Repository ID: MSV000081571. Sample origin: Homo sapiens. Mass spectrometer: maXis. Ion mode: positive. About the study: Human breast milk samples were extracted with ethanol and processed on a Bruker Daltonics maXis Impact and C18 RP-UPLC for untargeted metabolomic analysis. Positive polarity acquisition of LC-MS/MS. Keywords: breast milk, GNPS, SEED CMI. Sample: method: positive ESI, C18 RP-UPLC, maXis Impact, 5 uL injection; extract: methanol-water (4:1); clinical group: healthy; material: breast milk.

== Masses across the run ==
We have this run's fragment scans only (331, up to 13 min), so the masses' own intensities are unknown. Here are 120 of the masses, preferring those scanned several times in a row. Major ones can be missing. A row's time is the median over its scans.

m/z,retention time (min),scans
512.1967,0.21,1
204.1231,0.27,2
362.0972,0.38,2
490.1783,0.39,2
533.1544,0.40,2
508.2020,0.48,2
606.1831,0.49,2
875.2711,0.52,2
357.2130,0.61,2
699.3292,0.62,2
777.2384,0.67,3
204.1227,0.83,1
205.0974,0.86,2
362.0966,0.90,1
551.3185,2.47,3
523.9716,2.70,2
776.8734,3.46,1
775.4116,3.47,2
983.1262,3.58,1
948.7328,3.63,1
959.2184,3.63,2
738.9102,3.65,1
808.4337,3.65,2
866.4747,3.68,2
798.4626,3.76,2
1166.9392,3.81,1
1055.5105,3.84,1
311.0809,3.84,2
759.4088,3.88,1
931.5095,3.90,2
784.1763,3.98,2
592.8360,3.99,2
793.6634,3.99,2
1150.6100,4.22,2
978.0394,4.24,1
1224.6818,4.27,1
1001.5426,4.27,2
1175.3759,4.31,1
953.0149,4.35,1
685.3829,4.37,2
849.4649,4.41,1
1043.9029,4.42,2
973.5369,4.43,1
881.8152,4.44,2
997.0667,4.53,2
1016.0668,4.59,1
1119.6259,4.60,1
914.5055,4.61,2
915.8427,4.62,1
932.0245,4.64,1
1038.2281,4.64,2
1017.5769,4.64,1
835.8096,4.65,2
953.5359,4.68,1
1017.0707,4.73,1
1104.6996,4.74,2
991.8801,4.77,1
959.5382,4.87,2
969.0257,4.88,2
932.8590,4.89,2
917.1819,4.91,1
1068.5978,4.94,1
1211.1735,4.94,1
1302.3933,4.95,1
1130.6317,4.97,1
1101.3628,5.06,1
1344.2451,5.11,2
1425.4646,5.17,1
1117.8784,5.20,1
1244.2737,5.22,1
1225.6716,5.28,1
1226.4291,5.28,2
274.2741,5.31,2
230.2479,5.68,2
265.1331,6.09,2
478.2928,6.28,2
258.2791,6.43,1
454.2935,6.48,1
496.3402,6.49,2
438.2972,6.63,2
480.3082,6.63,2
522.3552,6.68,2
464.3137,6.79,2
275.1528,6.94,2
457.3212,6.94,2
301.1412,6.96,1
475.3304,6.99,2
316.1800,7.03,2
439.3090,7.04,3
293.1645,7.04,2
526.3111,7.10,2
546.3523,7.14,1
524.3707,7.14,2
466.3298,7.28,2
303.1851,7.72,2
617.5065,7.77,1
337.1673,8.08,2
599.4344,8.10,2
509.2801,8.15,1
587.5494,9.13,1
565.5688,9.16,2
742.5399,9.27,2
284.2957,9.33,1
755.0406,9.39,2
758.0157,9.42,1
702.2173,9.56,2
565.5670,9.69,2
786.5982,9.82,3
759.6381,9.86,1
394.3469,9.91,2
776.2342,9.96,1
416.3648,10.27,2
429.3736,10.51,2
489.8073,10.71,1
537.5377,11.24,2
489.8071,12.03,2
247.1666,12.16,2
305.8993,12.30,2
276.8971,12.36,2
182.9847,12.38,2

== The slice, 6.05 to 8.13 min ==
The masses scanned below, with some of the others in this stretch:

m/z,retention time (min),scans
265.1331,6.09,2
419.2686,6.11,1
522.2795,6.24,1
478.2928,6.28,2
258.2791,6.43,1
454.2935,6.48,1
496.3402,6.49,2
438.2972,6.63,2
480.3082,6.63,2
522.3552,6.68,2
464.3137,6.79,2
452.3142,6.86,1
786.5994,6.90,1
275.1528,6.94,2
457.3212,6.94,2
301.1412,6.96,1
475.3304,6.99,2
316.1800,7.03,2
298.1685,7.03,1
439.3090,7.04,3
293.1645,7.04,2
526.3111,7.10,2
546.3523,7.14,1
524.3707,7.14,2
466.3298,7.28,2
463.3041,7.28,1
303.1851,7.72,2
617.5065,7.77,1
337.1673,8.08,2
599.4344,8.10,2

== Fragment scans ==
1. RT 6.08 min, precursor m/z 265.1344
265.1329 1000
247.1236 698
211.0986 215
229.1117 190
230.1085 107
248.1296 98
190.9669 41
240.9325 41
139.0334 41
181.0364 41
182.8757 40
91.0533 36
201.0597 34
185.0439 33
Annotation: Ion formula probably C17H17N2O+. This scan alone may not settle the call. Estimated probability 0.77.
Peaks: 211.0986 = C14H13NO+•; 247.1236 = C17H15N2+; 265.1329 = precursor

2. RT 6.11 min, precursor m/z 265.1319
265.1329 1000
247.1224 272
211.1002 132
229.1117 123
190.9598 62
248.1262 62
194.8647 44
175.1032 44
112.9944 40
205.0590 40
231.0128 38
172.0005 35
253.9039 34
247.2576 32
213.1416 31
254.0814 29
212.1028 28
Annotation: Ion formula probably C17H17N2O+. This scan alone may not settle the call.

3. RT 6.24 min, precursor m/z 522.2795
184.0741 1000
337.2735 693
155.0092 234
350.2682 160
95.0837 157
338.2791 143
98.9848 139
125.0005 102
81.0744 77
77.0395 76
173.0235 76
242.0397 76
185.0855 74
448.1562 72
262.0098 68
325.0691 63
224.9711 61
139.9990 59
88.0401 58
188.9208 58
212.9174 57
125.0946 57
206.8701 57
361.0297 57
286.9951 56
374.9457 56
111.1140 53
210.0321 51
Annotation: A weak lead: LPS 18:2, C24H44NO9P, [M+H]+. Estimated probability 0.62.
Peaks: 77.0395 = C6H5+; 88.0401 = C3H6NO2+; 98.9848 = H4O4P+; 125.0005 = C2H6O4P+; 184.0741 = C5H15NO4P+; 210.0321 = C9H9NO3P+; 325.0691 = C11H18O9P+; 337.2735 = C21H37O3+; 350.2682 = C21H36NO3+

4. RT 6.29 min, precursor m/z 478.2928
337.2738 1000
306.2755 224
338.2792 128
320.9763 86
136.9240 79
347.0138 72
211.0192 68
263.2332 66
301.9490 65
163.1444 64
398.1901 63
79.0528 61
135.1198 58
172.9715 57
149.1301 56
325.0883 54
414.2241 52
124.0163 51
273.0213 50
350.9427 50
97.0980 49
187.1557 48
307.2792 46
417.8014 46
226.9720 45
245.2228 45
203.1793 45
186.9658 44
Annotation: Fragments are those of a lysophosphatidylethanolamine. Mass fits LPE 18:2, C23H44NO7P, as [M+H]+.
Peaks: 124.0163 = C2H7NO3P+; 203.1793 = C15H23+; 337.2738 = C21H37O3+

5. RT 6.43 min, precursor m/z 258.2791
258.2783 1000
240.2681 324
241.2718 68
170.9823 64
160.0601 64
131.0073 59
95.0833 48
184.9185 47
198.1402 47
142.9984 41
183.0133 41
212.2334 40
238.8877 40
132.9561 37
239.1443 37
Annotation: The ion is C16H36NO+.

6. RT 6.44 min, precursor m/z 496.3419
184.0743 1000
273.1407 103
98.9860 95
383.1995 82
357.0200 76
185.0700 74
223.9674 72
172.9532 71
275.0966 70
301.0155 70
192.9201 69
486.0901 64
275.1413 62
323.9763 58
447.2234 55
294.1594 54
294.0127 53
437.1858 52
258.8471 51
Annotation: The ion is C24H51NO7P+. This scan alone may not settle the call. Estimated probability 0.96.
Peaks: 184.0743 = C5H15NO4P+

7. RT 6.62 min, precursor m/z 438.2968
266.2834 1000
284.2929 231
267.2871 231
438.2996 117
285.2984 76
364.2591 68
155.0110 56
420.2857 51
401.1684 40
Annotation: Likely the lipid LPE O-16:1 (C21H44NO6P, [M+H]+). This scan alone may not settle the call. Estimated probability 0.71.
Peaks: 155.0110 = C3H8O5P+; 266.2834 = C18H36N+; 420.2857 = C21H43NO5P+; 438.2996 = precursor

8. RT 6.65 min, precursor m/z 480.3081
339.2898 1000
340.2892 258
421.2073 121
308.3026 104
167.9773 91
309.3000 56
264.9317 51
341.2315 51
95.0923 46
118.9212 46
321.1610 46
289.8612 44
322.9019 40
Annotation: lysophosphatidylethanolamine; LPE 18:1; C23H46NO7P; [M+H]+. Double-bond position and branching are not determined.
Peaks: 339.2898 = C21H39O3+

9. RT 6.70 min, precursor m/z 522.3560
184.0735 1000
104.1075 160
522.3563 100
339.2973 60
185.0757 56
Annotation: lysophosphatidylcholine; LPC 18:1; C26H52NO7P; [M+H]+.
Peaks: 104.1075 = C5H14NO+; 184.0735 = C5H15NO4P+; 522.3563 = precursor

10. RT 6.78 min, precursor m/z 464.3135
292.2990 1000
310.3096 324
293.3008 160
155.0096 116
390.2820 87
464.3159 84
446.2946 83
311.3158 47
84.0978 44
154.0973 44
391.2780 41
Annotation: A weak lead: LPE O-18:2, C23H46NO6P, [M+H]+. This scan alone may not settle the call. Estimated probability 0.55.
Peaks: 155.0096 = C3H8O5P+; 292.2990 = C20H38N+; 310.3096 = C20H40NO+; 464.3159 = precursor

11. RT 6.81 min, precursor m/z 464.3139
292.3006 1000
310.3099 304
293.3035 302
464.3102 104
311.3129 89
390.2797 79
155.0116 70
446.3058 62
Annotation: C23H46NO6P, seen as [M+H]+: LPE O-18:2.
Peaks: 292.3006 = C20H38N+; 310.3099 = C20H40NO+; 446.3058 = C23H45NO5P+; 464.3102 = precursor

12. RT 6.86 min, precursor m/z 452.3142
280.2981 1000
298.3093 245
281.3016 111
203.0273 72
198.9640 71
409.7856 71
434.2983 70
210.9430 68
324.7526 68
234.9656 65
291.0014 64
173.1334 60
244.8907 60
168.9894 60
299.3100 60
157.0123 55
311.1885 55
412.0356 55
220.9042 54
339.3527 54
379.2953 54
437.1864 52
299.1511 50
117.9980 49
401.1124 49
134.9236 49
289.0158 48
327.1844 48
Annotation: Ion formula probably C22H47NO6P+.

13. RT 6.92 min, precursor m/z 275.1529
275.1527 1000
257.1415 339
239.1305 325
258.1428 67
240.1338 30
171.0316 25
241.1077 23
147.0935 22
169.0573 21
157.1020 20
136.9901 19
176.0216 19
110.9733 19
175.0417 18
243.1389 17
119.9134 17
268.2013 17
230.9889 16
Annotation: Mass differences fit H2O to 257.1415. By mass alone: 157.1020 C12H13+.

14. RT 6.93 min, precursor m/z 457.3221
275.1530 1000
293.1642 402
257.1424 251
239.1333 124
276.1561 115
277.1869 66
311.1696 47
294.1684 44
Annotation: Candidate ion formulas, none certain: C31H41N2O+ 0.15.

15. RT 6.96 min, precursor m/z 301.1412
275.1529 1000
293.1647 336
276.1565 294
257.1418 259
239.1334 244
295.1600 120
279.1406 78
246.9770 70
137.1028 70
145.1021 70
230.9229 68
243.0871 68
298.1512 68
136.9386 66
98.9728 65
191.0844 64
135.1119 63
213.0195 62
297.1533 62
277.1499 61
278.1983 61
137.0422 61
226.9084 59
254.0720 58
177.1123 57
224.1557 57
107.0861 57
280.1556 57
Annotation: The ion is C16H22NaO4+. Another ion of the same compound would help confirm this. Much of the strong signal is not assigned to this ion.

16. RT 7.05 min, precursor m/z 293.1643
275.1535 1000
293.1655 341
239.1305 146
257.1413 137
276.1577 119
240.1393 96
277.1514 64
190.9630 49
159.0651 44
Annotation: Mass differences fit H2O to 275.1535. Candidate ion formulas, none certain: C19H21N2O+ 0.98. The first would be C19H20N2O as [M+H]+. If C19H21N2O+: fragment formulas: 275.1535 C19H19N2+, 240.1393 C16H18NO+.

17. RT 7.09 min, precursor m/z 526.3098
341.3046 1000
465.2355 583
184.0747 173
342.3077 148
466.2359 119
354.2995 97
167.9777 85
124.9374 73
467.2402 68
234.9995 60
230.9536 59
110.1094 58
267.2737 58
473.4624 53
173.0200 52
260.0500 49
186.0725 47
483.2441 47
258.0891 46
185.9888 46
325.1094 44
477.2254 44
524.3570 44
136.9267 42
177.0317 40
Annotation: The ion is C24H49NO9P+.

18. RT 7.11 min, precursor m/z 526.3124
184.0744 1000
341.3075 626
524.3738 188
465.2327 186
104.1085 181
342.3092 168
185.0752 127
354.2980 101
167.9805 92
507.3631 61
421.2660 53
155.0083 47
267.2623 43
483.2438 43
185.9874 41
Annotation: The ion is C24H49NO9P+. This scan alone may not settle the call.

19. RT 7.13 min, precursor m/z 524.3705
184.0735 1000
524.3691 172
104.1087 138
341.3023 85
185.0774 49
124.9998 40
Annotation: LPC 18:0, C26H54NO7P, [M+H]+ (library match).
Peaks: 124.9998 = C2H6O4P+; 184.0735 = C5H15NO4P+; 524.3691 = precursor

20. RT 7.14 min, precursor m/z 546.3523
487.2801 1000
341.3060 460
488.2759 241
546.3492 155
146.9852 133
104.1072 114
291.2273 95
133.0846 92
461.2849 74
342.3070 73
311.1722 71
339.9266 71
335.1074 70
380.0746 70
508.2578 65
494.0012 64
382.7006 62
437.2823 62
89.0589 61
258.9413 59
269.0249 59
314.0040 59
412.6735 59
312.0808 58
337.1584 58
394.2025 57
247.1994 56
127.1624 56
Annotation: Elutes with scan 19, and the two masses fit one molecule, C26H54NO7P, as [M+H]+ there and [M+Na]+ here. A weak lead: LPC 18:0, C26H54NO7P, [M+Na]+. Estimated probability 0.58.
Peaks: 104.1072 = C5H14NO+; 146.9852 = C4H4O4P+; 341.3060 = C21H41O3+; 437.2823 = C25H42O4P+; 487.2801 = C23H45NaO7P+; 488.2759 = C22H44NNaO7P+; 546.3492 = precursor

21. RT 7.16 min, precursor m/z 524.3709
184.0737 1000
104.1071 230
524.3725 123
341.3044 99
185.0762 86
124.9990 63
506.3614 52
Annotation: LPC 18:0, C26H54NO7P, [M+H]+; lysophosphatidylcholine by its class-specific fragments.
Peaks: 104.1071 = C5H14NO+; 124.9990 = C2H6O4P+; 184.0737 = C5H15NO4P+; 341.3044 = C21H41O3+; 506.3614 = C26H53NO6P+; 524.3725 = precursor

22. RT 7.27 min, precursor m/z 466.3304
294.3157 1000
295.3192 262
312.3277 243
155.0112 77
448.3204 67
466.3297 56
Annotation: C23H49NO6P+; most likely C23H48NO6P as [M+H]+. No structure assigned. Estimated probability 0.98. Class: Glycerophospholipids.
Peaks: 155.0112 = C3H8O5P+; 294.3157 = C20H40N+; 312.3277 = C20H42NO+; 448.3204 = C23H47NO5P+; 466.3297 = precursor
Ranked candidates for C23H48NO6P [M+H]+: CCCCCCCCC=CCCCCCCCCNCCOP(=O)(O)OCC(O)CO (in silico), p=0.09; something else, p=0.91

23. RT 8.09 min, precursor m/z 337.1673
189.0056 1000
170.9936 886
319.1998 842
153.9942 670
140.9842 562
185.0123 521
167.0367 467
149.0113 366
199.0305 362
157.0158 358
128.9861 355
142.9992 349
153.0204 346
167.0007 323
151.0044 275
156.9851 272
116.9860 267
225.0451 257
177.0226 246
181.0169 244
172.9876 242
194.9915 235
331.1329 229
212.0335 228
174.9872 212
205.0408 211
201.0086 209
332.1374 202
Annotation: Likely metal adduct ion. This scan alone may not settle the call. Estimated probability 0.70.

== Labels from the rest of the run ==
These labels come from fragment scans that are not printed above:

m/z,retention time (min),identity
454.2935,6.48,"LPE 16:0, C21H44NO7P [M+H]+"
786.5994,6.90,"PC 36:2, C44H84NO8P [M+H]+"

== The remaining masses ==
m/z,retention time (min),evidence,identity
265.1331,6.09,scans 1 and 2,tentatively C17H17N2O+
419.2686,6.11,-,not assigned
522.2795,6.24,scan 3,"tentatively LPS 18:2, C24H44NO9P [M+H]+"
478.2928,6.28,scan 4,"LPE 18:2, C23H44NO7P [M+H]+"
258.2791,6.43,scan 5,probably C16H36NO+
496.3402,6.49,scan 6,probably C24H51NO7P+
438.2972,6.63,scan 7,"likely LPE O-16:1, C21H44NO6P [M+H]+"
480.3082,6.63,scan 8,"LPE 18:1, C23H46NO7P [M+H]+"
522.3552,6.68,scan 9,"LPC 18:1, C26H52NO7P [M+H]+"
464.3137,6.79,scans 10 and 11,"putatively LPE O-18:2, C23H46NO6P [M+H]+"
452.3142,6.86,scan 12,tentatively C22H47NO6P+
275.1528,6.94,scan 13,not assigned
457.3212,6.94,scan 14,not assigned
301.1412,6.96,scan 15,probably C16H22NaO4+ (the spectrum may be mixed)
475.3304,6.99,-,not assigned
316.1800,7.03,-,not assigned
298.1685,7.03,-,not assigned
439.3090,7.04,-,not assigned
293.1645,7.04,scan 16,not assigned
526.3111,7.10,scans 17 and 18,probably C24H49NO9P+
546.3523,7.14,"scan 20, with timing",probably [M+Na]+ of the molecule that gives 524.3707 (putatively LPC 18:0)
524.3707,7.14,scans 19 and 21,"putatively LPC 18:0, C26H54NO7P [M+H]+"
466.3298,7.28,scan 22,probably C23H48NO6P [M+H]+
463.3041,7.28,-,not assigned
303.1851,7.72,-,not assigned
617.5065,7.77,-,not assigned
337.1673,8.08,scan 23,probably a metal adduct ion
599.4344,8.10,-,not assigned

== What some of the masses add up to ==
- At 7.14 min, 2 masses probably come from one molecule, putatively LPC 18:0 (C26H54NO7P): 524.3707 [M+H]+ and 546.3523 [M+Na]+.